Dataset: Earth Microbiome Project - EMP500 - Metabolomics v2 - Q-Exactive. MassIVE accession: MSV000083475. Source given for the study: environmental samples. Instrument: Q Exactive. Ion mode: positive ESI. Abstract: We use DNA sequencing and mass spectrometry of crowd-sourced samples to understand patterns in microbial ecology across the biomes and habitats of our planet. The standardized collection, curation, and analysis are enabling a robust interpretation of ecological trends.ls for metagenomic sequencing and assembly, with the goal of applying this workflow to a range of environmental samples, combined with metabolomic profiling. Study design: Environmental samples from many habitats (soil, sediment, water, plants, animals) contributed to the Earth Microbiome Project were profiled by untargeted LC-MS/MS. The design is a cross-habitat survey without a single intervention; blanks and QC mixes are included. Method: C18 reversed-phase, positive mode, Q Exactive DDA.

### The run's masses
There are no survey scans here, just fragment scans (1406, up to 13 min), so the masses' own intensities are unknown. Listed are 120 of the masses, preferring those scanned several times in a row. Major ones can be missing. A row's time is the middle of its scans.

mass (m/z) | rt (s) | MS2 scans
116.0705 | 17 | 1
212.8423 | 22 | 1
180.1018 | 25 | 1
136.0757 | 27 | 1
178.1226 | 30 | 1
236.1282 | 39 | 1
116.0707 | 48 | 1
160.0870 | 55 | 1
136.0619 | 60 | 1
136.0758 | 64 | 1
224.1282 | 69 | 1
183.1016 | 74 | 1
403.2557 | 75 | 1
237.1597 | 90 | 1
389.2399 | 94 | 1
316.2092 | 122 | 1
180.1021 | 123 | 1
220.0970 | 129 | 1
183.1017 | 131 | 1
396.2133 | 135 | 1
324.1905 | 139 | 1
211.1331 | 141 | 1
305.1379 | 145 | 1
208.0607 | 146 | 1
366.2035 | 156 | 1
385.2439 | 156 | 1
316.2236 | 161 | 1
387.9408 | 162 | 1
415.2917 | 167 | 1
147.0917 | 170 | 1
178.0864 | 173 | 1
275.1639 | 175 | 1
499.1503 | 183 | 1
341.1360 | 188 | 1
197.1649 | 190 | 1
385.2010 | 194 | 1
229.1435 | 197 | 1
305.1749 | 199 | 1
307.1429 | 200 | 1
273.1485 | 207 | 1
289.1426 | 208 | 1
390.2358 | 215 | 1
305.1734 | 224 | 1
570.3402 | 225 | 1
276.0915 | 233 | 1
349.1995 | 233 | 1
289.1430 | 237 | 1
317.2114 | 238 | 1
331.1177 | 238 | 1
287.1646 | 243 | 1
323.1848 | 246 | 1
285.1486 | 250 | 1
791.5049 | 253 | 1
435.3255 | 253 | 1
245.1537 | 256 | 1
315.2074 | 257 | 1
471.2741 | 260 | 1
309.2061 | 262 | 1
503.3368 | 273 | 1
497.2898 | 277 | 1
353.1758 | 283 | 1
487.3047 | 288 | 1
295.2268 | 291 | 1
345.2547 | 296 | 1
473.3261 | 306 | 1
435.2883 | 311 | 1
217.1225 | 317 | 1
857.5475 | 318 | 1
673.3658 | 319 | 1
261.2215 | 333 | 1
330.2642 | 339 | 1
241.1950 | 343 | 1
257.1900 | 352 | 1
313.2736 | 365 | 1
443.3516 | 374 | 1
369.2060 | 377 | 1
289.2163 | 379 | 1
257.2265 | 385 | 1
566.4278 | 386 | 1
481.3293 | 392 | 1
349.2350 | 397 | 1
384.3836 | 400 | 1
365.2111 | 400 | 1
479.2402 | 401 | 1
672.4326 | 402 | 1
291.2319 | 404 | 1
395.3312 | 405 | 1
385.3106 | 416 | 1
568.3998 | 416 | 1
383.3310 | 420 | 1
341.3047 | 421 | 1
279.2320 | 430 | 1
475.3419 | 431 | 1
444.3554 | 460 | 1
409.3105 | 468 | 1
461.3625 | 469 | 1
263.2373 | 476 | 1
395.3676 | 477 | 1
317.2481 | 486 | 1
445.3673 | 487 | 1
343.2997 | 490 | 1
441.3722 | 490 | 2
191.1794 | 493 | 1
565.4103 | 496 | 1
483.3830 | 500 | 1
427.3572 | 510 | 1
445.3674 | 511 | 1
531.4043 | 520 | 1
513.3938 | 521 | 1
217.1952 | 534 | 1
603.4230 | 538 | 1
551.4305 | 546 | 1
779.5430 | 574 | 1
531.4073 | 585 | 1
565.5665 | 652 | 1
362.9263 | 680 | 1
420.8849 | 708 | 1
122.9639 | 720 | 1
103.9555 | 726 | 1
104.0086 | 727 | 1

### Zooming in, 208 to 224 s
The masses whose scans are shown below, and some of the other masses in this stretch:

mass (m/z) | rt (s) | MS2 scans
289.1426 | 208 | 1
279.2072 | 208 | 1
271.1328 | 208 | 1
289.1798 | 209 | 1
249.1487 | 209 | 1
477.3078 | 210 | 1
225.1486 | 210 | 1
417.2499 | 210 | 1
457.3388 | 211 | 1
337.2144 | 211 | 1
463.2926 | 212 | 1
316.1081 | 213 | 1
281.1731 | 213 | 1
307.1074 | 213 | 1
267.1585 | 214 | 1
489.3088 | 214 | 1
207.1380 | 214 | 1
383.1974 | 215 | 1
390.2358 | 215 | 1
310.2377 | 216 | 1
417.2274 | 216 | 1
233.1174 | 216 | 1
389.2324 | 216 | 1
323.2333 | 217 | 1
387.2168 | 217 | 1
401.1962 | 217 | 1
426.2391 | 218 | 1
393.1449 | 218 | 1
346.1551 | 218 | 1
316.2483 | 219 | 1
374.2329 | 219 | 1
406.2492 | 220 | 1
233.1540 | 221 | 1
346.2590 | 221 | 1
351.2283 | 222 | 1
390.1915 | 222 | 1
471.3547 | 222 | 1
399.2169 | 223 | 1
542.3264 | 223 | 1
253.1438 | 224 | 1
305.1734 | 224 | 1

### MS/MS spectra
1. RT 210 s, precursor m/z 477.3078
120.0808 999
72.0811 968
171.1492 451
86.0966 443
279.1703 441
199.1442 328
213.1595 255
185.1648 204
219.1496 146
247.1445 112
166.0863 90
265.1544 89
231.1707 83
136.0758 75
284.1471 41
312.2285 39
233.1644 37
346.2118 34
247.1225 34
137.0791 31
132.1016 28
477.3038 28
C25H41N4O5+; most likely C25H40N4O5 as [M+H]+. No structure assigned. (p = 0.97). Class: Polypeptides.
Candidates for C25H40N4O5 [M+H]+, with the chance of each:
- CC(C)CC(NC(=O)C(NC(=O)C(N)C(C)C)C(C)C)C(=O)NC(Cc1ccccc1)C(=O)O (in silico): 0.17
- none of these: 0.83
Peak assignments:
- 72.0811 C4H10N+
- 86.0966 C5H12N+
- 120.0808 C8H10N+
- 136.0758 C8H10NO+
- 166.0863 C9H12NO2+
- 171.1492 C9H19N2O+
- 185.1648 C10H21N2O+
- 199.1442 C10H19N2O2+
- 213.1595 C11H21N2O2+
- 219.1496 C13H19N2O+
- 231.1707 C11H23N2O3+
- 247.1445 C14H19N2O2+
- 265.1544 C14H21N2O3+
- 279.1703 C15H23N2O3+ loss of C10H18N2O2
- 477.3038 C25H41N4O5+ precursor

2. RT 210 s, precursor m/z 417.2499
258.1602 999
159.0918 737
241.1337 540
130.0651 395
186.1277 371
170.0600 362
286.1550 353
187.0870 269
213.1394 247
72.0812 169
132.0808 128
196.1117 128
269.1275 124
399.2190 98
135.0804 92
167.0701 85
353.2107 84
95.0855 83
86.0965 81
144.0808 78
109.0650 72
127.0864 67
Tentatively CCC(C)C(NC(=O)C(NC(=O)C(N)Cc1c[nH]c2ccccc12)C(C)C)C(=O)O or a related isomer (C22H32N4O4, [M+H]+). (p = 0.52).
Candidates for C22H32N4O4 [M+H]+, with the chance of each:
- CCC(C)C(NC(=O)C(NC(=O)C(N)Cc1c[nH]c2ccccc12)C(C)C)C(=O)O: 0.37
- CC(C)CC(NC(=O)C(NC(=O)C(N)Cc1c[nH]c2ccccc12)C(C)C)C(=O)O: 0.17
- none of these: 0.46
Peak assignments:
- 72.0812 C4H10N+
- 86.0965 C5H12N+
- 95.0855 C7H11+
- 109.0650 C7H9O+
- 127.0864 C6H11N2O+
- 130.0651 C9H8N+
- 132.0808 C9H10N+
- 135.0804 C9H11O+
- 144.0808 C10H10N+
- 159.0918 C10H11N2+
- 167.0701 C9H11O3+
- 170.0600 C11H8NO+
- 186.1277 C13H16N+
- 187.0870 C11H11N2O+
- 196.1117 C14H14N+
- 213.1394 C14H17N2+
- 241.1337 C15H17N2O+ loss of C7H16N2O3
- 258.1602 C15H20N3O+ loss of C7H13NO3
- 286.1550 C16H20N3O2+ loss of C6H13NO2

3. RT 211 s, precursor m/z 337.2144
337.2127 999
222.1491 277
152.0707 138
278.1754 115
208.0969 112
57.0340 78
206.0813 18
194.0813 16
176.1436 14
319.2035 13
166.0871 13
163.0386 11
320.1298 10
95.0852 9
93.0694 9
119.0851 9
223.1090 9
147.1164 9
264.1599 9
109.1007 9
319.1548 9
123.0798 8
Low-mass fragments fit 57.0340 C3H5O+.

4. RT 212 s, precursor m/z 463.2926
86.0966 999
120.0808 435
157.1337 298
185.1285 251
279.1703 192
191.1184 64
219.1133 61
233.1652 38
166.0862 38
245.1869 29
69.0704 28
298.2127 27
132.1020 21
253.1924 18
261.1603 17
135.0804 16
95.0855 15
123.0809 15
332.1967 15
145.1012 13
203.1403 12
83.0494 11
C24H39N4O5+; most likely C24H38N4O5 as [M+H]+. No structure assigned. (p = 0.99). Class: Polypeptides.
Peak assignments:
- 86.0966 C5H12N+
- 120.0808 C8H10N+
- 157.1337 C8H17N2O+
- 185.1285 C9H17N2O2+
- 191.1184 C11H15N2O+
- 219.1133 C12H15N2O2+
- 279.1703 C15H23N2O3+ loss of C9H16N2O2

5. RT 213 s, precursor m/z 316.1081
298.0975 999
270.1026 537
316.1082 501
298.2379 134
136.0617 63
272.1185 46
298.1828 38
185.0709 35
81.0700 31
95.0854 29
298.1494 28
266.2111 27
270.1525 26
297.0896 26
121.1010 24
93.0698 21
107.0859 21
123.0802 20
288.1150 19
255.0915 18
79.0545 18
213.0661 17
C19H14N3O2+; most likely C19H13N3O2 as [M+H]+. No structure assigned. (p = 0.82).
Candidates for C19H13N3O2 [M+H]+, with the chance of each:
- O=C1Nc2ccccc2C1(O)c1nccc2c1[nH]c1ccccc12 (in silico): 0.14
- none of these: 0.86
Peak assignments:
- 270.1026 C18H12N3+ loss of CH2O2
- 272.1185 C18H14N3+ loss of CO2
- 298.0975 C19H12N3O+ loss of H2O
- 316.1082 C19H14N3O2+ precursor

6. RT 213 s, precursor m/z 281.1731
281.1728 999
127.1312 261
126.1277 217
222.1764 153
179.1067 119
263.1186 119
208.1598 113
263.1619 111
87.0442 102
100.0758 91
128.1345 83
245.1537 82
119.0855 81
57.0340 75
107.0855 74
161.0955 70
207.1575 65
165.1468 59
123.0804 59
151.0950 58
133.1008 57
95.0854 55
Losses from the precursor: H2O to 263.1619. Low-mass fragments fit 126.1277 C8H16N+, 123.0804 C8H11O+, 119.0855 C9H11+, 107.0855 C8H11+, 100.0758 C5H10NO+, 95.0854 C7H11+, 87.0442 C4H7O2+, 57.0340 C3H5O+.

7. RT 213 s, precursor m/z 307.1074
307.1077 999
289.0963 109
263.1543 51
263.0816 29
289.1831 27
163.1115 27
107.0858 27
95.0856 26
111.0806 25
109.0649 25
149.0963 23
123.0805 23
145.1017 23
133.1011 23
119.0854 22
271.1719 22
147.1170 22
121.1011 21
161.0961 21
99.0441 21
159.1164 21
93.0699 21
Losses from the precursor: H2O to 289.0963. Low-mass fragments fit 163.1115 C11H15O+, 149.0963 C10H13O+, 123.0805 C8H11O+, 119.0854 C9H11+, 111.0806 C7H11O+, 109.0649 C7H9O+, 107.0858 C8H11+, 99.0441 C5H7O2+, 95.0856 C7H11+, 93.0699 C7H9+.

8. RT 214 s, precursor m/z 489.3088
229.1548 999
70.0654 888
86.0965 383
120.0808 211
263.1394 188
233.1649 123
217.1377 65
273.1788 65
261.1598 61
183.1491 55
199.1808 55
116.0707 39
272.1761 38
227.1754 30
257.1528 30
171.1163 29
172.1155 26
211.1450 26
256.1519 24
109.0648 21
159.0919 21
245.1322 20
C26H41N4O5+; most likely C26H40N4O5 as [M+H]+. No structure assigned. (p = 0.89). Class: Polypeptides.
Peak assignments:
- 70.0654 C4H8N+
- 86.0965 C5H12N+
- 120.0808 C8H10N+
- 183.1491 C10H19N2O+
- 199.1808 C11H23N2O+
- 229.1548 C11H21N2O3+
- 233.1649 C14H21N2O+
- 261.1598 C15H21N2O2+
- 263.1394 C14H19N2O3+

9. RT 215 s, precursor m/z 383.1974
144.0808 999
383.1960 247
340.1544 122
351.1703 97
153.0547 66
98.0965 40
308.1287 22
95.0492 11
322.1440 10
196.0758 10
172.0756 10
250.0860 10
Tentative formulas, best first: C22H27N2O4+, score 0.55. Top candidate: [M+H]+ of C22H26N2O4. Under C22H27N2O4+: assigned product ions: 351.1703 C21H23N2O3+, 340.1544 C20H22NO4+, 153.0547 C8H9O3+, 144.0808 C10H10N+, 98.0965 C6H12N+.

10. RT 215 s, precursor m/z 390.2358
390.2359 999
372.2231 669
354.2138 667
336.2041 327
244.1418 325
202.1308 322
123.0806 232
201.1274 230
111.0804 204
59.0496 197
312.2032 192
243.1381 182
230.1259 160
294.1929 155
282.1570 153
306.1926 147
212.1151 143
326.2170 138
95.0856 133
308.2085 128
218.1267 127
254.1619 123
The ion is C23H33O5+. What was isolated is the M+1 isotope of that ion.

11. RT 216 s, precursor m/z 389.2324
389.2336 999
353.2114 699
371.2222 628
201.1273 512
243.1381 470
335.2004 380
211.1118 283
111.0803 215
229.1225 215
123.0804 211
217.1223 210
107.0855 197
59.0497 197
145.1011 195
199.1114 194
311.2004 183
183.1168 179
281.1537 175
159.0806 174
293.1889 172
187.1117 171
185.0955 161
The ion is C23H33O5+. (p = 0.99).
Peak assignments:
- 59.0497 C3H7O+
- 107.0855 C8H11+
- 111.0803 C7H11O+
- 123.0804 C8H11O+
- 159.0806 C11H11O+
- 183.1168 C14H15+
- 185.0955 C13H13O+
- 187.1117 C13H15O+
- 199.1114 C14H15O+ loss of C9H18O4
- 201.1273 C14H17O+ loss of C9H16O4
- 211.1118 C15H15O+ loss of C8H18O4
- 217.1223 C14H17O2+ loss of C9H16O3
- 229.1225 C15H17O2+ loss of C8H16O3
- 243.1381 C16H19O2+ loss of C7H14O3
- 311.2004 C21H27O2+ loss of C2H6O3
- 335.2004 C23H27O2+ loss of 3 H2O
- 353.2114 C23H29O3+ loss of 2 H2O
- 371.2222 C23H31O4+ loss of H2O
- 389.2336 C23H33O5+ precursor

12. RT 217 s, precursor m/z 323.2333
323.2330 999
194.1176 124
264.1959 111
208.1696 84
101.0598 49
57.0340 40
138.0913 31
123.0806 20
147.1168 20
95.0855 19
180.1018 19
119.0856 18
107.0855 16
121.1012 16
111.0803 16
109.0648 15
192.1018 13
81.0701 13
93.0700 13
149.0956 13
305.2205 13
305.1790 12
Best ion formula, uncertain: C18H31N2O3+. Another ion of the same compound would help confirm this. (p = 0.89).
Peak assignments:
- 57.0340 C3H5O+
- 81.0701 C6H9+
- 93.0700 C7H9+
- 95.0855 C7H11+
- 101.0598 C5H9O2+
- 107.0855 C8H11+
- 109.0648 C7H9O+
- 111.0803 C7H11O+
- 119.0856 C9H11+
- 123.0806 C8H11O+
- 138.0913 C8H12NO+ loss of C10H19NO2
- 149.0956 C10H13O+ loss of C8H18N2O2
- 180.1018 C10H14NO2+ loss of C8H17NO
- 192.1018 C11H14NO2+ loss of C7H17NO
- 194.1176 C11H16NO2+ loss of C7H15NO
- 208.1696 C13H22NO+ loss of C5H9NO2
- 264.1959 C16H26NO2+ loss of C2H5NO
- 323.2330 C18H31N2O3+ precursor

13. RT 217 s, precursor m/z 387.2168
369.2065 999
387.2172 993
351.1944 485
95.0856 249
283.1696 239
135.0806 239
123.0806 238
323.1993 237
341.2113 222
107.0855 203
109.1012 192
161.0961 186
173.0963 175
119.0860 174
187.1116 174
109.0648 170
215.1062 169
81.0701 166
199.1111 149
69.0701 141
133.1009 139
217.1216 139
The ion is best explained as C23H31O5+.
Peak assignments:
- 69.0701 C5H9+
- 81.0701 C6H9+
- 95.0856 C7H11+
- 107.0855 C8H11+
- 109.0648 C7H9O+
- 109.1012 C8H13+
- 119.0860 C9H11+
- 123.0806 C8H11O+
- 135.0806 C9H11O+
- 161.0961 C11H13O+
- 173.0963 C12H13O+
- 187.1116 C13H15O+
- 199.1111 C14H15O+ loss of C9H16O4
- 215.1062 C14H15O2+ loss of C9H16O3
- 217.1216 C14H17O2+ loss of C9H14O3
- 283.1696 C19H23O2+ loss of C4H8O3
- 341.2113 C22H29O3+ loss of CH2O2
- 351.1944 C23H27O3+ loss of 2 H2O
- 369.2065 C23H29O4+ loss of H2O
- 387.2172 C23H31O5+ precursor

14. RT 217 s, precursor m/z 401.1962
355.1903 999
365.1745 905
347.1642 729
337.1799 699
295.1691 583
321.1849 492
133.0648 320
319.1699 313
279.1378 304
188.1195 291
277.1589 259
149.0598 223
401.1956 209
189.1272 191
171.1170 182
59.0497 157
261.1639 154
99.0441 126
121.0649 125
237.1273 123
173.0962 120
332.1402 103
The ion is C23H29O6+. (p = 0.99).
Peak assignments:
- 59.0497 C3H7O+
- 99.0441 C5H7O2+
- 121.0649 C8H9O+
- 133.0648 C9H9O+
- 149.0598 C9H9O2+
- 171.1170 C13H15+
- 173.0962 C12H13O+
- 188.1195 C13H16O+•
- 189.1272 C13H17O+
- 237.1273 C17H17O+ loss of C6H12O5
- 261.1639 C20H21+ loss of C3H8O6
- 277.1589 C20H21O+ loss of C3H8O5
- 279.1378 C19H19O2+ loss of C4H10O4
- 295.1691 C20H23O2+ loss of C3H6O4
- 319.1699 C22H23O2+
- 321.1849 C22H25O2+ loss of CH4O4
- 332.1402 C22H20O3+•
- 337.1799 C22H25O3+ loss of CH2O2 + H2O
- 347.1642 C23H23O3+ loss of 3 H2O
- 355.1903 C22H27O4+ loss of CH2O2
- 365.1745 C23H25O4+ loss of 2 H2O
- 401.1956 C23H29O6+ precursor

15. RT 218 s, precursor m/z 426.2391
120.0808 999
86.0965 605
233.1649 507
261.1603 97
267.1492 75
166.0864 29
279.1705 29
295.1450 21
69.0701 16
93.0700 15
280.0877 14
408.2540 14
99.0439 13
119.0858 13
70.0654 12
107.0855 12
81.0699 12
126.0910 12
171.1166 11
C24H32N3O4+; most likely C24H31N3O4 as [M+H]+. No structure assigned. (p = 1.00). Class: Polypeptides.
Candidates for C24H31N3O4 [M+H]+, with the chance of each:
- Phe-Leu-Phe, CC(C)CC(NC(=O)C(N)Cc1ccccc1)C(=O)NC(Cc1ccccc1)C(=O)O: 0.25
- Leu-Phe-Phe, CC(C)CC(N)C(=O)NC(Cc1ccccc1)C(=O)NC(Cc1ccccc1)C(=O)O: 0.14
- Phe-Phe-Leu, CC(C)CC(NC(=O)C(Cc1ccccc1)NC(=O)C(N)Cc1ccccc1)C(=O)O: 0.04
- Phe-Ile-Phe, CCC(C)C(NC(=O)C(N)Cc1ccccc1)C(=O)NC(Cc1ccccc1)C(=O)O: 0.03
- none of these: 0.54
Peak assignments:
- 86.0965 C5H12N+
- 120.0808 C8H10N+
- 233.1649 C14H21N2O+ loss of C10H11NO3
- 261.1603 C15H21N2O2+ loss of C9H11NO2
- 267.1492 C17H19N2O+ loss of C7H13NO3

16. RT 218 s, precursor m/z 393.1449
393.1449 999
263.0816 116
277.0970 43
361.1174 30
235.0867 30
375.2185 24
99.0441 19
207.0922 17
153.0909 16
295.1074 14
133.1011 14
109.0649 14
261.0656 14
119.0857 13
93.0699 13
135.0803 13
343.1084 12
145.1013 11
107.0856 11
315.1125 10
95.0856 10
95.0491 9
Best ion formula, uncertain: C22H21N2O5+. A better scan would help confirm this. (p = 0.74).
Peak assignments:
- 93.0699 C7H9+
- 95.0491 C6H7O+
- 95.0856 C7H11+
- 99.0441 C5H7O2+
- 107.0856 C8H11+
- 109.0649 C7H9O+
- 119.0857 C9H11+
- 135.0803 C9H11O+
- 153.0909 C9H13O2+
- 207.0922 C14H11N2+ loss of C8H10O5
- 235.0867 C15H11N2O+ loss of C7H10O4
- 261.0656 C16H9N2O2+ loss of C6H12O3
- 263.0816 C16H11N2O2+ loss of C6H10O3
- 277.0970 C17H13N2O2+ loss of C5H8O3
- 295.1074 C17H15N2O3+ loss of C5H6O2
- 315.1125 C20H15N2O2+ loss of C2H6O3
- 343.1084 C21H15N2O3+
- 361.1174 C21H17N2O4+ loss of CH4O
- 393.1449 C22H21N2O5+ precursor

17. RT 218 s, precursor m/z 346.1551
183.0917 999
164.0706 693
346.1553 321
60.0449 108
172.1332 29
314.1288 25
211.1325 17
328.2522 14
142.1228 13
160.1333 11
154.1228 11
C21H20N3O2+; most likely C21H19N3O2 as [M+H]+. No structure assigned. (p = 0.90).
Candidates for C21H19N3O2 [M+H]+, with the chance of each:
- Lyaline, C=CC1=CNC=C(C(=O)OC)C1Cc1nccc2c1[nH]c1ccccc12: 0.29
- C=CC1C2Cc3nccc4c5ccccc5n(c34)C1NC=C2C(=O)OC: 0.08
- none of these: 0.63
Peak assignments:
- 60.0449 C2H6NO+
- 164.0706 C9H10NO2+ loss of C12H10N2
- 183.0917 C12H11N2+ loss of C9H9NO2
- 346.1553 C21H20N3O2+ precursor

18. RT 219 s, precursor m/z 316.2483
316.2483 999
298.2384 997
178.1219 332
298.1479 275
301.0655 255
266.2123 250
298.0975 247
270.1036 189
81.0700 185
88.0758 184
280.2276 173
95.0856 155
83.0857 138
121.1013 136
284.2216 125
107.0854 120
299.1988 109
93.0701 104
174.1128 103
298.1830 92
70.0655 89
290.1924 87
The ion is C17H34NO4+. (p = 0.93).
Peak assignments:
- 70.0655 C4H8N+
- 81.0700 C6H9+
- 83.0857 C6H11+
- 88.0758 C4H10NO+
- 93.0701 C7H9+
- 95.0856 C7H11+
- 107.0854 C8H11+
- 174.1128 C8H16NO3+ loss of C9H18O
- 266.2123 C16H28NO2+
- 280.2276 C17H30NO2+ loss of 2 H2O
- 284.2216 C16H30NO3+ loss of CH4O
- 298.2384 C17H32NO3+ loss of H2O
- 316.2483 C17H34NO4+ precursor

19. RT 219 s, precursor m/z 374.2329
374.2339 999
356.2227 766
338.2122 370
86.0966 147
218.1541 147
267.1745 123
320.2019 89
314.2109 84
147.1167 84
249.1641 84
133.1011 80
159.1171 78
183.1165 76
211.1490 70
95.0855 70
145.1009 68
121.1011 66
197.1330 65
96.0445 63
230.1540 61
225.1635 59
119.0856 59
The ion is C22H32NO4+. (p = 0.99).
Peak assignments:
- 86.0966 C5H12N+
- 95.0855 C7H11+
- 96.0445 C5H6NO+
- 119.0856 C9H11+
- 183.1165 C14H15+ loss of C8H17NO4
- 197.1330 C15H17+ loss of C7H15NO4
- 211.1490 C16H19+ loss of C6H13NO4
- 218.1541 C14H20NO+ loss of C8H12O3
- 225.1635 C17H21+ loss of C5H11NO4
- 230.1540 C15H20NO+ loss of C7H12O3
- 249.1641 C19H21+
- 267.1745 C19H23O+ loss of C3H9NO3
- 314.2109 C20H28NO2+ loss of C2H4O2
- 320.2019 C22H26NO+ loss of 3 H2O
- 338.2122 C22H28NO2+ loss of 2 H2O
- 356.2227 C22H30NO3+ loss of H2O
- 374.2339 C22H32NO4+ precursor

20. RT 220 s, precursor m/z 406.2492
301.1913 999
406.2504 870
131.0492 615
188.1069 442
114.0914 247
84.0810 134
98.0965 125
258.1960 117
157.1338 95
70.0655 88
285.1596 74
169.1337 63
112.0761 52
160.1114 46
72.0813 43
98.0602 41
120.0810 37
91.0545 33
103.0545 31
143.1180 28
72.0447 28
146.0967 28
Tentatively O=C1CC(c2ccccc2)NCCCN(C(=O)C=Cc2ccccc2)CCCCN1 or a related isomer (C25H31N3O2, [M+H]+). (p = 0.51).
Candidates for C25H31N3O2 [M+H]+, with the chance of each:
- O=C1CC(c2ccccc2)NCCCN(C(=O)C=Cc2ccccc2)CCCCN1: 0.40
- Celacinnine, O=C(C=Cc1ccccc1)N1CCCCNC(c2ccccc2)CC(O)=NCCC1: 0.17
- none of these: 0.43
Peak assignments:
- 70.0655 C4H8N+
- 72.0813 C4H10N+
- 84.0810 C5H10N+
- 98.0602 C5H8NO+
- 98.0965 C6H12N+
- 112.0761 C6H10NO+
- 114.0914 C6H12NO+
- 131.0492 C9H7O+
- 157.1338 C8H17N2O+
- 160.1114 C11H14N+
- 169.1337 C9H17N2O+
- 188.1069 C12H14NO+
- 258.1960 C16H24N3+ loss of C9H8O2
- 285.1596 C17H21N2O2+ loss of C8H11N
- 301.1913 C18H25N2O2+ loss of C7H7N
- 406.2504 C25H32N3O2+ precursor

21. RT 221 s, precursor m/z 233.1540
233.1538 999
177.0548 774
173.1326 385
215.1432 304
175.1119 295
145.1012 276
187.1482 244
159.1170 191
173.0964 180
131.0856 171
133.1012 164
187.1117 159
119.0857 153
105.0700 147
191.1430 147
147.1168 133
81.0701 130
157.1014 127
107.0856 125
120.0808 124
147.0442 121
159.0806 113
Losses from the precursor: H2O to 215.1432, C2H2O to 191.1430, CH2O2 to 187.1482, C2H6O to 187.1117. Low-mass fragments fit 157.1014 C12H13+, 131.0856 C10H11+, 119.0857 C9H11+, 107.0856 C8H11+, 105.0700 C8H9+, 81.0701 C6H9+.

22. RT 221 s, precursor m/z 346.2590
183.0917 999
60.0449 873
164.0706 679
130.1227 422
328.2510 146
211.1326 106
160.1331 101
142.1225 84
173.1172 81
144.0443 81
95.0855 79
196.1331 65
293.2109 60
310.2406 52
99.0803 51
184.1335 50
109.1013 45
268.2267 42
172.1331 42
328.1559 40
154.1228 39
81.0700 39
C18H36NO5+; most likely C18H35NO5 as [M+H]+. No structure assigned. A better scan would help confirm this. (p = 0.85).
Peak assignments:
- 60.0449 C2H6NO+
- 95.0855 C7H11+
- 99.0803 C6H11O+
- 109.1013 C8H13+
- 130.1227 C7H16NO+
- 142.1225 C8H16NO+
- 160.1331 C8H18NO2+ loss of C10H18O3
- 164.0706 C9H10NO2+
- 172.1331 C9H18NO2+ loss of C9H18O3
- 184.1335 C10H18NO2+ loss of C8H18O3
- 268.2267 C16H30NO2+ loss of C2H6O3
- 293.2109 C18H29O3+ loss of 2 H2O + NH3

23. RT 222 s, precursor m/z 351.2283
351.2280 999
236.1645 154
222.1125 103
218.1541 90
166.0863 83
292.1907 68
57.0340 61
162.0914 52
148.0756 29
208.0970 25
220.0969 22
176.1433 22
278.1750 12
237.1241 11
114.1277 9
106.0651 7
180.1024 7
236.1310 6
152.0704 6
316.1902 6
Best ion formula, uncertain: C19H31N2O4+. (p = 0.55).
Peak assignments:
- 57.0340 C3H5O+
- 106.0651 C7H8N+
- 114.1277 C7H16N+
- 148.0756 C9H10NO+
- 162.0914 C10H12NO+ loss of C9H19NO3
- 166.0863 C9H12NO2+ loss of C10H19NO2
- 176.1433 C12H18N+ loss of C7H13NO4
- 180.1024 C10H14NO2+ loss of C9H17NO2
- 208.0970 C11H14NO3+ loss of C8H17NO
- 218.1541 C14H20NO+ loss of C5H11NO3
- 220.0969 C12H14NO3+ loss of C7H17NO
- 222.1125 C12H16NO3+ loss of C7H15NO
- 236.1645 C14H22NO2+ loss of C5H9NO2
- 237.1241 C12H17N2O3+ loss of C7H14O
- 278.1750 C16H24NO3+ loss of C3H7NO
- 292.1907 C17H26NO3+ loss of C2H5NO
- 351.2280 C19H31N2O4+ precursor

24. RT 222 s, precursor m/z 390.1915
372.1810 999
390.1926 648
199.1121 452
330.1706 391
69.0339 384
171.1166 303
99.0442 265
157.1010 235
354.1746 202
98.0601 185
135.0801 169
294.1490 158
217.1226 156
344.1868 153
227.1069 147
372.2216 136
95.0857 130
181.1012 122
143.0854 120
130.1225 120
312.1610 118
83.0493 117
The ion is C21H28NO6+. (p = 0.98).
Candidates for C21H27NO6 [M+H]+, with the chance of each:
- Epolactaene, CC=C(C=C(C)C=CCCC=C(C)C(=O)C12OC1C(C)(O)N=C2O)C(=O)OC: 0.36
- CC=C(C=C(C)C=CC=CC=C(C)C(=O)C12OC1C(O)(CCO)NC2=O)CO: 0.11
- CC=C(C=C(C)C=CC=CC=C(C)C(=O)C1(O)CC(CO)NC1=O)C(=O)OC (in silico): 0.03
- none of these: 0.50
Peak assignments:
- 69.0339 C4H5O+
- 83.0493 C5H7O+
- 95.0857 C7H11+
- 98.0601 C5H8NO+
- 99.0442 C5H7O2+
- 130.1225 C7H16NO+
- 135.0801 C9H11O+
- 143.0854 C11H11+
- 157.1010 C12H13+
- 171.1166 C13H15+
- 181.1012 C14H13+
- 199.1121 C14H15O+ loss of C7H13NO5
- 217.1226 C14H17O2+ loss of C7H11NO4
- 227.1069 C15H15O2+ loss of C6H13NO4
- 294.1490 C19H20NO2+
- 330.1706 C19H24NO4+ loss of C2H4O2
- 344.1868 C20H26NO4+ loss of CH2O2
- 372.1810 C21H26NO5+ loss of H2O
- 390.1926 C21H28NO6+ precursor

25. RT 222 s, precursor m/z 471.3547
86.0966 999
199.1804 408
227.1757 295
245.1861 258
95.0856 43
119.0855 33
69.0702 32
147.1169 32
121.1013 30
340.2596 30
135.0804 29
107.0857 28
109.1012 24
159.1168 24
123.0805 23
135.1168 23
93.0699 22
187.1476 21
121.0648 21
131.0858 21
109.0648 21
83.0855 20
C24H47N4O5+; most likely C24H46N4O5 as [M+H]+. No structure assigned. (p = 0.96).
Peak assignments:
- 86.0966 C5H12N+
- 95.0856 C7H11+
- 199.1804 C11H23N2O+
- 227.1757 C12H23N2O2+
- 245.1861 C12H25N2O3+

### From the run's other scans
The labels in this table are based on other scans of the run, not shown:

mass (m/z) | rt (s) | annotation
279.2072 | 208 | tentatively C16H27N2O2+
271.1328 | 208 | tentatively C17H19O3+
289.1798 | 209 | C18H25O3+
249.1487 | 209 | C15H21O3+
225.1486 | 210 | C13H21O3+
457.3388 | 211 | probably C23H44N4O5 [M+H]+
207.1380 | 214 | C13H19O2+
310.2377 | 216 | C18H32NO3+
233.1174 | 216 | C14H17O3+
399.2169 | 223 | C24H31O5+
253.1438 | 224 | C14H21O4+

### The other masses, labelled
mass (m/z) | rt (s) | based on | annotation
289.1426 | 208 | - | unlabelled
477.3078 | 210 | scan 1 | probably C25H40N4O5 [M+H]+
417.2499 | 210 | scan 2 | tentatively CCC(C)C(NC(=O)C(NC(=O)C(N)Cc1c[nH]c2ccccc12)C(C)C)C(=O)O or an isomer, C22H32N4O4 [M+H]+
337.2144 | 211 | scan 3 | unlabelled
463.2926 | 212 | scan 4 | probably C24H38N4O5 [M+H]+
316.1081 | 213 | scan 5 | probably C19H13N3O2 [M+H]+
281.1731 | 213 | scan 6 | unlabelled
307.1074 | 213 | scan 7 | unlabelled
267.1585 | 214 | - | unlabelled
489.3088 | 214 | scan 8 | probably C26H40N4O5 [M+H]+
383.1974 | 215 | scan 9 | unlabelled
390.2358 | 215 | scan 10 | perhaps an isotope peak of C23H33O5+
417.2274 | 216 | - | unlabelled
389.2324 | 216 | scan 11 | C23H33O5+
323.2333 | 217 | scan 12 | tentatively C18H31N2O3+
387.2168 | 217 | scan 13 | C23H31O5+
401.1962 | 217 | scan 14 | C23H29O6+
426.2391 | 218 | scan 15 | probably C24H31N3O4 [M+H]+
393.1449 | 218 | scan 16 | tentatively C22H21N2O5+
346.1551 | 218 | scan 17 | probably C21H19N3O2 [M+H]+
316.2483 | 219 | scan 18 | C17H34NO4+
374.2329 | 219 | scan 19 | C22H32NO4+
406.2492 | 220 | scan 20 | tentatively O=C1CC(c2ccccc2)NCCCN(C(=O)C=Cc2ccccc2)CCCCN1 or an isomer, C25H31N3O2 [M+H]+
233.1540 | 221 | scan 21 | unlabelled
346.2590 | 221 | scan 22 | probably C18H35NO5 [M+H]+
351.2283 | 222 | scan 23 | tentatively C19H31N2O4+
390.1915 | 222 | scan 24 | C21H28NO6+
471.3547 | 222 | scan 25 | probably C24H46N4O5 [M+H]+
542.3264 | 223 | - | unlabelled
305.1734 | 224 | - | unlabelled